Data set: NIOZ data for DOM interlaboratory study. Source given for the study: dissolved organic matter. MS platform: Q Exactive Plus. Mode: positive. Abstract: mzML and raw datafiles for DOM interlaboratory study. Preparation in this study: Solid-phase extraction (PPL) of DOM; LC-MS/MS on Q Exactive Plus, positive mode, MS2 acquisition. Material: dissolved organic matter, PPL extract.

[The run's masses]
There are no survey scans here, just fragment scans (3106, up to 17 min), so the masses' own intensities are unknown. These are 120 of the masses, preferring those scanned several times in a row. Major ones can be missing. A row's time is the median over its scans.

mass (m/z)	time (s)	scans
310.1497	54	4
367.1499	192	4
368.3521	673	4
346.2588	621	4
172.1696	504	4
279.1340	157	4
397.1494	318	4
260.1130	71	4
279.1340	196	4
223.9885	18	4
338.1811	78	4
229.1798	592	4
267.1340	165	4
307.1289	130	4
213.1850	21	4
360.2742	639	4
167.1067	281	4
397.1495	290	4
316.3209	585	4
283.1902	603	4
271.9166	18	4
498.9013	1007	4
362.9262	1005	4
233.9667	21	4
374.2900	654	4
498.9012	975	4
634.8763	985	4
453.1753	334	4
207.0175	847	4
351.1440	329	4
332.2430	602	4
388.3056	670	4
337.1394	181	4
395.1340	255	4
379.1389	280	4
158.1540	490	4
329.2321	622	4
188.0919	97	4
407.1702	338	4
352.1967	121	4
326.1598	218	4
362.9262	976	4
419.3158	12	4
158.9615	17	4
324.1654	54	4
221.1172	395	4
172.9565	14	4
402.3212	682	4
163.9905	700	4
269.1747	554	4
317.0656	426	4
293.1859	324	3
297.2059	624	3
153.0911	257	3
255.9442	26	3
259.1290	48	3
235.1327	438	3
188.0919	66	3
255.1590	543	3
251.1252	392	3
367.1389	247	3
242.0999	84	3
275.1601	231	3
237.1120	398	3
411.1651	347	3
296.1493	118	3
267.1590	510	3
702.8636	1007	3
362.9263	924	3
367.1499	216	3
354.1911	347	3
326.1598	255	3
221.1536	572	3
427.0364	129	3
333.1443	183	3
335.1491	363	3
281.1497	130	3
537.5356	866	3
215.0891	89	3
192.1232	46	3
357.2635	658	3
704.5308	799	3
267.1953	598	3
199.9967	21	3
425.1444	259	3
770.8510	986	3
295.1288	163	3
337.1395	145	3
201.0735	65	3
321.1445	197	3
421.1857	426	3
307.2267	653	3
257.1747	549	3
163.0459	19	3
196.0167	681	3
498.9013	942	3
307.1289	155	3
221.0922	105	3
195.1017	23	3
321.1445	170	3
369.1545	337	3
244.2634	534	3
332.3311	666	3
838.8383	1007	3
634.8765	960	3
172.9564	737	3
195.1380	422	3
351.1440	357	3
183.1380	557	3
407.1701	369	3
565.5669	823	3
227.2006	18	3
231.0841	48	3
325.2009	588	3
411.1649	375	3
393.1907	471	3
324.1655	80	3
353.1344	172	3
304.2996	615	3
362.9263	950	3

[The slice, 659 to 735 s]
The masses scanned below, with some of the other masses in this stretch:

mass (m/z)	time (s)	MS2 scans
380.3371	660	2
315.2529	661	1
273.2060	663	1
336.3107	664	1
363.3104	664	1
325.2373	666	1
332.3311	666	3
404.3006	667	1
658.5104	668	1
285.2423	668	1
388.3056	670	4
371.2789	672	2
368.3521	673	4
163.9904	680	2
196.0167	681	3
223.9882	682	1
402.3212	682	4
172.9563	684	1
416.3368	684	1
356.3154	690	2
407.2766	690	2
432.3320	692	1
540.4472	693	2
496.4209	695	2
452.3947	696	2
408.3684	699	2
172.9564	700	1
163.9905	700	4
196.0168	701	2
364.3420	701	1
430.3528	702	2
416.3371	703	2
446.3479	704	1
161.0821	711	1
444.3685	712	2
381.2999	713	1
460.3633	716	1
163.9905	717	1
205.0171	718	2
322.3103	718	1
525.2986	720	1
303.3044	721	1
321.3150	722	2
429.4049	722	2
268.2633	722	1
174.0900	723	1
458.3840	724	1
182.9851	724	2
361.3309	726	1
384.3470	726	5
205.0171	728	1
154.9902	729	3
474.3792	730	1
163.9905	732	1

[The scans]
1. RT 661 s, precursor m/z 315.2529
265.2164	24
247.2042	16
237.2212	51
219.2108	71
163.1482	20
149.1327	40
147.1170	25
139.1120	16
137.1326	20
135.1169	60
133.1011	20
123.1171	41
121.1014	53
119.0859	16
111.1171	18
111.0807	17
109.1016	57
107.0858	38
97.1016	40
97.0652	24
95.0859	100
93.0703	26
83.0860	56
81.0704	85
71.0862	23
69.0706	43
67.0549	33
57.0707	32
C18H34O4, [M+H]+: FA 18:1;O2 or an isomer (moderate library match).
Peak assignments: m/z 57.0707 C4H9+; m/z 67.0549 C5H7+; m/z 69.0706 C5H9+; m/z 71.0862 C5H11+; m/z 81.0704 C6H9+; m/z 83.0860 C6H11+; m/z 93.0703 C7H9+; m/z 95.0859 C7H11+; m/z 97.0652 C6H9O+; m/z 97.1016 C7H13+; m/z 107.0858 C8H11+; m/z 109.1016 C8H13+; m/z 111.0807 C7H11O+; m/z 119.0859 C9H11+; m/z 121.1014 C9H13+; m/z 123.1171 C9H15+ (C9H20O4 lost); m/z 135.1169 C10H15+; m/z 137.1326 C10H17+ (C8H18O4 lost); m/z 139.1120 C9H15O+ (C9H20O3 lost); m/z 147.1170 C11H15+; m/z 149.1327 C11H17+

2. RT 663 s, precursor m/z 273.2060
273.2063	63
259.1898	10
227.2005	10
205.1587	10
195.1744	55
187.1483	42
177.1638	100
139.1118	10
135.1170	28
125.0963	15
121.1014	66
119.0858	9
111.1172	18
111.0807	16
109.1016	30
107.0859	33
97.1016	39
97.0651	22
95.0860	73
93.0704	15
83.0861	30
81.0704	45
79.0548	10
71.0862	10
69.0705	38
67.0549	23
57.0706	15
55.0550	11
The ion is C15H29O4+.
Peak assignments: m/z 55.0550 C4H7+; m/z 57.0706 C4H9+; m/z 67.0549 C5H7+; m/z 69.0705 C5H9+; m/z 71.0862 C5H11+; m/z 79.0548 C6H7+; m/z 81.0704 C6H9+ (C9H20O4 lost); m/z 83.0861 C6H11+ (C9H18O4 lost); m/z 93.0704 C7H9+; m/z 95.0860 C7H11+ (C8H18O4 lost); m/z 97.0651 C6H9O+ (C9H20O3 lost); m/z 97.1016 C7H13+ (C8H16O4 lost); m/z 107.0859 C8H11+; m/z 109.1016 C8H13+ (C7H16O4 lost); m/z 111.0807 C7H11O+ (C8H18O3 lost); m/z 111.1172 C8H15+ (C7H14O4 lost); m/z 119.0858 C9H11+; m/z 121.1014 C9H13+; m/z 125.0963 C8H13O+ (C7H16O3 lost); m/z 135.1170 C10H15+; m/z 139.1118 C9H15O+ (C6H14O3 lost); m/z 177.1638 C13H21+; m/z 187.1483 C14H19+; m/z 195.1744 C13H23O+ (C2H6O3 lost); m/z 205.1587 C14H21O+; m/z 227.2005 C14H27O2+ (CH2O2 lost); m/z 273.2063 precursor

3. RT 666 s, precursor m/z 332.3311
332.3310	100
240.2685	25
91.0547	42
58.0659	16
Benzyl-dimethyl-tetradecylammonium, CCCCCCCCCCCCCC[N+](C)(C)Cc1ccccc1 or a close isomer (C23H42N, [M]+).
Peak assignments: m/z 58.0659 C3H8N+; m/z 91.0547 C7H7+; m/z 240.2685 C16H34N+ (C7H8 lost); m/z 332.3310 precursor

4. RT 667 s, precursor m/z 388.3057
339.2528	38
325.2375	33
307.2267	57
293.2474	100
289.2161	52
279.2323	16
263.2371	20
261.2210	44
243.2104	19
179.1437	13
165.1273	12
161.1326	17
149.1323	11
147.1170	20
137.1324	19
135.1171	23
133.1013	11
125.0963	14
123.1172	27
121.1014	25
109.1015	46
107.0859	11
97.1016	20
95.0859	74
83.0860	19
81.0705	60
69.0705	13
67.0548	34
C21H42NO5+; most likely C21H38O5 as [M+NH4]+. No structure assigned.
Peak assignments: m/z 67.0548 C5H7+; m/z 69.0705 C5H9+; m/z 81.0705 C6H9+; m/z 83.0860 C6H11+; m/z 95.0859 C7H11+; m/z 97.1016 C7H13+; m/z 107.0859 C8H11+; m/z 109.1015 C8H13+; m/z 121.1014 C9H13+; m/z 123.1172 C9H15+; m/z 125.0963 C8H13O+; m/z 133.1013 C10H13+; m/z 135.1171 C10H15+; m/z 137.1324 C10H17+; m/z 147.1170 C11H15+; m/z 149.1323 C11H17+; m/z 161.1326 C12H17+; m/z 165.1273 C11H17O+; m/z 179.1437 C12H19O+; m/z 263.2371 C18H31O+; m/z 279.2323 C18H31O2+; m/z 293.2474 C19H33O2+; m/z 307.2267 C19H31O3+; m/z 325.2375 C19H33O4+

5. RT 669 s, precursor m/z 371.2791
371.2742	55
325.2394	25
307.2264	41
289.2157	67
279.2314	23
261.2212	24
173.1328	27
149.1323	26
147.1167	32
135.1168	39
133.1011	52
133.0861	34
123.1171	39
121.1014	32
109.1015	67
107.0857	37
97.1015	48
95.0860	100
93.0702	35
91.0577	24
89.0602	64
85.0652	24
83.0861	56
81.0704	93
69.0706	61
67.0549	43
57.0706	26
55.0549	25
Elutes with scan 4, and together they fit one molecule, C21H38O5, as [M+NH4]+ there and [M+H]+ here. The ion is then C21H39O5+.
Peak assignments: m/z 55.0549 C4H7+; m/z 57.0706 C4H9+; m/z 67.0549 C5H7+; m/z 69.0706 C5H9+; m/z 81.0704 C6H9+; m/z 83.0861 C6H11+; m/z 85.0652 C5H9O+; m/z 93.0702 C7H9+; m/z 95.0860 C7H11+; m/z 97.1015 C7H13+; m/z 107.0857 C8H11+; m/z 109.1015 C8H13+; m/z 121.1014 C9H13+; m/z 123.1171 C9H15+; m/z 135.1168 C10H15+; m/z 147.1167 C11H15+; m/z 149.1323 C11H17+; m/z 173.1328 C13H17+; m/z 261.2212 C18H29O+

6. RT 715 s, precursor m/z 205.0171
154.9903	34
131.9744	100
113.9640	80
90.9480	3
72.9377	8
Likely inorganic or metal-containing ion.

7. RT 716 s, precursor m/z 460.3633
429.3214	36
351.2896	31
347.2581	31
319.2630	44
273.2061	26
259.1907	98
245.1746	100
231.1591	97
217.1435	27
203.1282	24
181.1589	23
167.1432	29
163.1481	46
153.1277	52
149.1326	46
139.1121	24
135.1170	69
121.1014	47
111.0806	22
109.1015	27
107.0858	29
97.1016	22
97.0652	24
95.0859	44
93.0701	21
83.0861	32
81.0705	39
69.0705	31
C25H50NO6+; most likely C25H46O6 as [M+NH4]+. No structure assigned.
Peak assignments: m/z 69.0705 C5H9+; m/z 81.0705 C6H9+; m/z 83.0861 C6H11+; m/z 93.0701 C7H9+; m/z 95.0859 C7H11+; m/z 97.0652 C6H9O+; m/z 97.1016 C7H13+; m/z 107.0858 C8H11+; m/z 109.1015 C8H13+; m/z 111.0806 C7H11O+; m/z 121.1014 C9H13+; m/z 135.1170 C10H15+; m/z 139.1121 C9H15O+; m/z 149.1326 C11H17+; m/z 153.1277 C10H17O+; m/z 163.1481 C12H19+; m/z 167.1432 C11H19O+; m/z 181.1589 C12H21O+; m/z 203.1282 C10H19O4+; m/z 217.1435 C11H21O4+; m/z 231.1591 C12H23O4+; m/z 245.1746 C13H25O4+; m/z 259.1907 C14H27O4+; m/z 273.2061 C15H29O4+ (C10H21NO2 lost); m/z 347.2581 C22H35O3+; m/z 351.2896 C22H39O3+; m/z 429.3214 C24H45O6+ (CH5N lost)

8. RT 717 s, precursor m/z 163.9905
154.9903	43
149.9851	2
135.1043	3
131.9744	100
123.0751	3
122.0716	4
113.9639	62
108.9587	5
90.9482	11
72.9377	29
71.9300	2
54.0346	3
Reads as iron adduct ion (FeC5H6N3+).

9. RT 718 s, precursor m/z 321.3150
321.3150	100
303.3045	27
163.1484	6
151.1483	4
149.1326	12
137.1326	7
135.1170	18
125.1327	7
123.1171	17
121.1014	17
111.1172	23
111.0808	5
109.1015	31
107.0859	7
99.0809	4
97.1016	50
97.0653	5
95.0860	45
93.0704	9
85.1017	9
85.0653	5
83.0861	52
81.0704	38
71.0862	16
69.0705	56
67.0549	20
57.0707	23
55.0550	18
The ion is C22H41O+.
Peak assignments: m/z 55.0550 C4H7+; m/z 57.0707 C4H9+; m/z 67.0549 C5H7+; m/z 69.0705 C5H9+; m/z 71.0862 C5H11+; m/z 81.0704 C6H9+; m/z 83.0861 C6H11+; m/z 85.0653 C5H9O+; m/z 85.1017 C6H13+; m/z 93.0704 C7H9+; m/z 95.0860 C7H11+; m/z 97.0653 C6H9O+; m/z 97.1016 C7H13+; m/z 99.0809 C6H11O+; m/z 107.0859 C8H11+; m/z 109.1015 C8H13+; m/z 111.0808 C7H11O+; m/z 111.1172 C8H15+; m/z 121.1014 C9H13+; m/z 123.1171 C9H15+ (C13H26O lost); m/z 125.1327 C9H17+ (C13H24O lost); m/z 135.1170 C10H15+ (C12H26O lost); m/z 137.1326 C10H17+ (C12H24O lost); m/z 149.1326 C11H17+ (C11H24O lost); m/z 151.1483 C11H19+ (C11H22O lost); m/z 163.1484 C12H19+ (C10H22O lost); m/z 321.3150 precursor

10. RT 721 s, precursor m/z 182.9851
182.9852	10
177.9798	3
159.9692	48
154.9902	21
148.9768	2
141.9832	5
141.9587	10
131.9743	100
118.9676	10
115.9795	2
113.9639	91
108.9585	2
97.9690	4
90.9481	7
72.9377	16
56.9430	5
Likely inorganic or metal-containing ion.

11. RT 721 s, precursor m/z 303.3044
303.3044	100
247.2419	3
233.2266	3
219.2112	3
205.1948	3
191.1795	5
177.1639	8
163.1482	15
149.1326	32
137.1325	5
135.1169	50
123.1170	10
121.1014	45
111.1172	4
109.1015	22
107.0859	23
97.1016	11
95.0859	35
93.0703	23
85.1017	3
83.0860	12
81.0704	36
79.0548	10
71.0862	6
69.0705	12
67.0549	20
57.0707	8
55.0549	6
The ion is C22H39+.
Peak assignments: m/z 55.0549 C4H7+; m/z 57.0707 C4H9+; m/z 67.0549 C5H7+; m/z 69.0705 C5H9+; m/z 71.0862 C5H11+; m/z 79.0548 C6H7+; m/z 81.0704 C6H9+; m/z 83.0860 C6H11+; m/z 85.1017 C6H13+; m/z 93.0703 C7H9+; m/z 95.0859 C7H11+; m/z 97.1016 C7H13+; m/z 107.0859 C8H11+ (C14H28 lost); m/z 109.1015 C8H13+ (C14H26 lost); m/z 111.1172 C8H15+ (C14H24 lost); m/z 121.1014 C9H13+ (C13H26 lost); m/z 123.1170 C9H15+ (C13H24 lost); m/z 135.1169 C10H15+ (C12H24 lost); m/z 137.1325 C10H17+ (C12H22 lost); m/z 149.1326 C11H17+ (C11H22 lost); m/z 163.1482 C12H19+ (C10H20 lost); m/z 177.1639 C13H21+ (C9H18 lost); m/z 191.1795 C14H23+ (C8H16 lost); m/z 205.1948 C15H25+ (C7H14 lost); m/z 219.2112 C16H27+ (C6H12 lost); m/z 233.2266 C17H29+ (C5H10 lost); m/z 247.2419 C18H31+ (C4H8 lost); m/z 303.3044 precursor
Chance of each structure for C22H40O [M+H-H2O]+: 0.05 2-ethyl-3-[(2Z,5Z)-octadeca-2,5-dienyl]oxirane, CCCCCCCCCCCCC=CCC=CCC1OC1CC; 0.03 CCC=CCC=CCC=CC(O)CCCCCCCCCCC (in silico); 0.03 2-dodecyl-3-[(2Z,5Z)-octa-2,5-dienyl]oxirane, CCC=CCC=CCC1OC1CCCCCCCCCCCC; 0.89 something else

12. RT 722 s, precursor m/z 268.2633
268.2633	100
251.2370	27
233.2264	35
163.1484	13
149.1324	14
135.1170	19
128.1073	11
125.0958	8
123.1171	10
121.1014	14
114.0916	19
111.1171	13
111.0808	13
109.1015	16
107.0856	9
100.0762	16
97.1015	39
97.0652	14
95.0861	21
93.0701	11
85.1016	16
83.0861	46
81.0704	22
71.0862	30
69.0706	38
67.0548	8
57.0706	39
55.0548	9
The ion is C17H34NO+.
Peak assignments: m/z 55.0548 C4H7+; m/z 57.0706 C4H9+; m/z 67.0548 C5H7+; m/z 69.0706 C5H9+ (C12H25NO lost); m/z 71.0862 C5H11+ (C12H23NO lost); m/z 81.0704 C6H9+ (C11H25NO lost); m/z 83.0861 C6H11+ (C11H23NO lost); m/z 85.1016 C6H13+ (C11H21NO lost); m/z 93.0701 C7H9+; m/z 95.0861 C7H11+ (C10H23NO lost); m/z 97.0652 C6H9O+ (C11H25N lost); m/z 97.1015 C7H13+ (C10H21NO lost); m/z 100.0762 C5H10NO+ (C12H24 lost); m/z 107.0856 C8H11+; m/z 109.1015 C8H13+ (C9H21NO lost); m/z 111.0808 C7H11O+ (C10H23N lost); m/z 111.1171 C8H15+ (C9H19NO lost); m/z 114.0916 C6H12NO+ (C11H22 lost); m/z 121.1014 C9H13+; m/z 123.1171 C9H15+ (C8H19NO lost); m/z 125.0958 C8H13O+ (C9H21N lost); m/z 128.1073 C7H14NO+ (C10H20 lost); m/z 135.1170 C10H15+; m/z 233.2264 C17H29+ (H2O + NH3 lost); m/z 251.2370 C17H31O+ (NH3 lost); m/z 268.2633 precursor

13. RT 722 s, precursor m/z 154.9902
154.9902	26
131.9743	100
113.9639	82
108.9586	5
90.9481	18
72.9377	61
Likely inorganic or metal-containing ion.

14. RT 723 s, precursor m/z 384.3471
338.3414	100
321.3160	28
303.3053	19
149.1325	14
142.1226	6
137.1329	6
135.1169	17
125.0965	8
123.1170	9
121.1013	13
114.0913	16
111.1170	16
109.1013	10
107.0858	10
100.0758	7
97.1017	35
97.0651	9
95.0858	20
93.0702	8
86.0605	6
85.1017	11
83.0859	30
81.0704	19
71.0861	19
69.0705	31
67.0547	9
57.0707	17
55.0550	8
C23H46NO3+; most likely C23H45NO3 as [M+H]+. No structure assigned.
Peak assignments: m/z 55.0550 C4H7+; m/z 57.0707 C4H9+; m/z 67.0547 C5H7+; m/z 69.0705 C5H9+; m/z 71.0861 C5H11+; m/z 81.0704 C6H9+; m/z 83.0859 C6H11+; m/z 85.1017 C6H13+; m/z 86.0605 C4H8NO+; m/z 93.0702 C7H9+; m/z 95.0858 C7H11+; m/z 97.0651 C6H9O+; m/z 97.1017 C7H13+; m/z 100.0758 C5H10NO+; m/z 107.0858 C8H11+; m/z 109.1013 C8H13+; m/z 111.1170 C8H15+; m/z 114.0913 C6H12NO+; m/z 121.1013 C9H13+; m/z 123.1170 C9H15+; m/z 125.0965 C8H13O+; m/z 135.1169 C10H15+; m/z 137.1329 C10H17+; m/z 142.1226 C8H16NO+; m/z 149.1325 C11H17+; m/z 303.3053 C22H39+; m/z 321.3160 C22H41O+ (CH5NO2 lost)

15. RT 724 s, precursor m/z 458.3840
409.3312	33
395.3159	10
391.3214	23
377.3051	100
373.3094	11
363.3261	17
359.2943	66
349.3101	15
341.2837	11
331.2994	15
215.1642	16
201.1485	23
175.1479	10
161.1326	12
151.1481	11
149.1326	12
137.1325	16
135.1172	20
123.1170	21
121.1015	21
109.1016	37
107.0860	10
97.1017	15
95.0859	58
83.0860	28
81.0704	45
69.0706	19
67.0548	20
C26H52NO5+; most likely C26H48O5 as [M+NH4]+. No structure assigned.
Peak assignments: m/z 67.0548 C5H7+; m/z 69.0706 C5H9+; m/z 81.0704 C6H9+; m/z 83.0860 C6H11+; m/z 95.0859 C7H11+; m/z 97.1017 C7H13+; m/z 107.0860 C8H11+; m/z 109.1016 C8H13+; m/z 121.1015 C9H13+; m/z 123.1170 C9H15+; m/z 135.1172 C10H15+; m/z 137.1325 C10H17+; m/z 149.1326 C11H17+; m/z 151.1481 C11H19+; m/z 161.1326 C12H17+; m/z 175.1479 C13H19+; m/z 201.1485 C11H21O3+; m/z 215.1642 C12H23O3+; m/z 349.3101 C23H41O2+; m/z 363.3261 C24H43O2+; m/z 377.3051 C24H41O3+; m/z 391.3214 C25H43O3+; m/z 395.3159 C24H43O4+

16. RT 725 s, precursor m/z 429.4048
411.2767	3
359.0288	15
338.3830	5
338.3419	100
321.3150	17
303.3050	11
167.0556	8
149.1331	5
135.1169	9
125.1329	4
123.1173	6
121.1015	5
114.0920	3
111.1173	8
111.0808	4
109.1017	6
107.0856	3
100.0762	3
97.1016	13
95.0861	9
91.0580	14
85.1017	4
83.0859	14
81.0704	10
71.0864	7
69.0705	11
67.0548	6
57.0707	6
Best ion formula, uncertain: C25H53N2O3+.
Peak assignments: m/z 57.0707 C4H9+; m/z 67.0548 C5H7+; m/z 69.0705 C5H9+; m/z 71.0864 C5H11+; m/z 81.0704 C6H9+; m/z 83.0859 C6H11+; m/z 95.0861 C7H11+; m/z 97.1016 C7H13+; m/z 109.1017 C8H13+; m/z 111.0808 C7H11O+; m/z 111.1173 C8H15+; m/z 121.1015 C9H13+; m/z 123.1173 C9H15+; m/z 125.1329 C9H17+; m/z 135.1169 C10H15+; m/z 149.1331 C11H17+; m/z 303.3050 C22H39+; m/z 338.3419 C22H44NO+ (C3H9NO2 lost)

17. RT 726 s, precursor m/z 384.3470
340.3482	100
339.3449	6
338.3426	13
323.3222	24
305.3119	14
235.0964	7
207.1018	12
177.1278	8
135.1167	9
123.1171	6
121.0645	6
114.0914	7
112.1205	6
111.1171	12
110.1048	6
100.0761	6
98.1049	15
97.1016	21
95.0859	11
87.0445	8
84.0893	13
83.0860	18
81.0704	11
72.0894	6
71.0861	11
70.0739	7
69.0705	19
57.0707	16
Best ion formula, uncertain: C23H46NO3+. Some main peaks are unassigned, so the spectrum may be mixed.

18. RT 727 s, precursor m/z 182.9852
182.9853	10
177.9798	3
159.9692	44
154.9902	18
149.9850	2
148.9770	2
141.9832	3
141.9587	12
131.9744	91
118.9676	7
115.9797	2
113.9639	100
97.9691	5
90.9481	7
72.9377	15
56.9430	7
Likely inorganic or metal-containing ion.

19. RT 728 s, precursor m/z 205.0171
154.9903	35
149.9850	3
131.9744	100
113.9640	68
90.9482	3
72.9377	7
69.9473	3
Likely inorganic or metal-containing ion.

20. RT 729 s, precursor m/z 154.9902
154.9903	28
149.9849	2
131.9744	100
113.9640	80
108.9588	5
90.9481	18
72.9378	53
Likely inorganic or metal-containing ion.

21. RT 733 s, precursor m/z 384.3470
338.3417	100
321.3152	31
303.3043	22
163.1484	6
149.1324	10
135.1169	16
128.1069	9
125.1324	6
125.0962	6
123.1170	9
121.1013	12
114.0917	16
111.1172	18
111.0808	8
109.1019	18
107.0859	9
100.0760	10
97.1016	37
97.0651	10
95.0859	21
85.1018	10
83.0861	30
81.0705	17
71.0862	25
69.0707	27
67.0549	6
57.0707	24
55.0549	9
C23H46NO3+; most likely C23H45NO3 as [M+H]+. No structure assigned.
Peak assignments: m/z 55.0549 C4H7+; m/z 57.0707 C4H9+; m/z 67.0549 C5H7+; m/z 69.0707 C5H9+; m/z 71.0862 C5H11+; m/z 81.0705 C6H9+; m/z 83.0861 C6H11+; m/z 85.1018 C6H13+; m/z 95.0859 C7H11+; m/z 97.0651 C6H9O+; m/z 97.1016 C7H13+; m/z 100.0760 C5H10NO+; m/z 107.0859 C8H11+; m/z 109.1019 C8H13+; m/z 111.0808 C7H11O+; m/z 111.1172 C8H15+; m/z 114.0917 C6H12NO+; m/z 121.1013 C9H13+; m/z 123.1170 C9H15+; m/z 125.0962 C8H13O+; m/z 125.1324 C9H17+; m/z 128.1069 C7H14NO+; m/z 135.1169 C10H15+; m/z 149.1324 C11H17+; m/z 163.1484 C12H19+; m/z 321.3152 C22H41O+ (CH5NO2 lost)
Chance of each structure for C23H45NO3 [M+H]+: 0.14 23-amino-23-oxotricosanoic acid, NC(=O)CCCCCCCCCCCCCCCCCCCCCC(=O)O; 0.86 something else

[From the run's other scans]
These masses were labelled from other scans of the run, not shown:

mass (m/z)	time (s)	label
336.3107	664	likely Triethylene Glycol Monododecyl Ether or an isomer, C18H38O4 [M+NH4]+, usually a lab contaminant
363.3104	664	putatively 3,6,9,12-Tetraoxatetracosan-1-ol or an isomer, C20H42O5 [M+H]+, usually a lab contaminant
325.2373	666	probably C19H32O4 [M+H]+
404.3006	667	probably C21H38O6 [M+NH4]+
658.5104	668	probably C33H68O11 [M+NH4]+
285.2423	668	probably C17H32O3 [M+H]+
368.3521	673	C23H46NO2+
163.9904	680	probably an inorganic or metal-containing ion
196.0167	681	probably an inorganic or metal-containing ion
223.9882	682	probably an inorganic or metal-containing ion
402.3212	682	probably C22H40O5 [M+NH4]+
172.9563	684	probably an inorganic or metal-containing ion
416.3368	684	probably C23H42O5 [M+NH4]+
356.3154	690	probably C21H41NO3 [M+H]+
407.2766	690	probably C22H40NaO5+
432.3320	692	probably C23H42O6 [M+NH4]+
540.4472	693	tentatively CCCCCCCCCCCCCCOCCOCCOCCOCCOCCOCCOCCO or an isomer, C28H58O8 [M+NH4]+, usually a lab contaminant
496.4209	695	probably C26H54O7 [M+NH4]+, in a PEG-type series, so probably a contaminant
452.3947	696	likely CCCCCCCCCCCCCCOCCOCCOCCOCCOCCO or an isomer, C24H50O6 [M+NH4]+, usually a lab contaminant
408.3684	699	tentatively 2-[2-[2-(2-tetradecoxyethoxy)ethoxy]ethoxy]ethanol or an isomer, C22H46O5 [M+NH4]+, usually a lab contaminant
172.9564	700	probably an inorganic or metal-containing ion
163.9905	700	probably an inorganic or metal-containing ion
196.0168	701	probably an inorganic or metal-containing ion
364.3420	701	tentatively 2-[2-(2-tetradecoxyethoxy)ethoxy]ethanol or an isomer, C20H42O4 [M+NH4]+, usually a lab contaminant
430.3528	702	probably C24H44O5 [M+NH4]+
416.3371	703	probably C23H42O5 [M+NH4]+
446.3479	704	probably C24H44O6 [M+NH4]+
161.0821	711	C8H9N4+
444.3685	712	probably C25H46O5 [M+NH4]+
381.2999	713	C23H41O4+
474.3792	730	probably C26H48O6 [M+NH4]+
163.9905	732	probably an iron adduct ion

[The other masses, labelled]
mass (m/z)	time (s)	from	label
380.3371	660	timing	probably [M+NH4]+ of the molecule that gives 363.3104 (putatively 3,6,9,12-Tetraoxatetracosan-1-ol or an isomer), usually a lab contaminant
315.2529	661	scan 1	tentatively FA 18:1;O2 or an isomer, C18H34O4 [M+H]+
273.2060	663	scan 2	C15H29O4+
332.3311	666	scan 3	Benzyl-dimethyl-tetradecylammonium or an isomer, C23H42N [M]+, usually a lab contaminant
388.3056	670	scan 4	probably C21H38O5 [M+NH4]+
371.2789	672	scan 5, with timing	probably [M+H]+ of the molecule that gives 388.3056 (C21H38O5)
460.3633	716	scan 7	probably C25H46O6 [M+NH4]+
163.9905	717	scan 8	probably an iron adduct ion
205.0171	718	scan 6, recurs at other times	probably an inorganic or metal-containing ion (perhaps background, or a peak's tail)
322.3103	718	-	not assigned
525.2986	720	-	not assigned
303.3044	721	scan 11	C22H39+
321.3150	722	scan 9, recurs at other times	C22H41O+ (perhaps background, or a peak's tail)
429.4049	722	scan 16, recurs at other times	tentatively C25H53N2O3+ (perhaps background, or a peak's tail)
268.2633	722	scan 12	C17H34NO+
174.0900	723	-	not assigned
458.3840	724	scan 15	probably C26H48O5 [M+NH4]+
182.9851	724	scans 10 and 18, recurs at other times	probably an inorganic or metal-containing ion (perhaps background, or a peak's tail)
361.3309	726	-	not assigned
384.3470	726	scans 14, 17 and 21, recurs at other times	probably C23H45NO3 [M+H]+ (perhaps background, or a peak's tail)
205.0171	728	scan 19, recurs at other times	probably an inorganic or metal-containing ion (perhaps background, or a peak's tail)
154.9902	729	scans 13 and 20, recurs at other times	probably an inorganic or metal-containing ion (perhaps background, or a peak's tail)

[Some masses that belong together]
- At 664 s, 2 masses probably come from one molecule, putatively 3,6,9,12-Tetraoxatetracosan-1-ol or an isomer (C20H42O5), usually a lab contaminant: 363.3104 [M+H]+ and 380.3371 [M+NH4]+.
- At 670 s, 2 masses probably come from one molecule, C21H38O5: 388.3056 [M+NH4]+ and 371.2789 [M+H]+.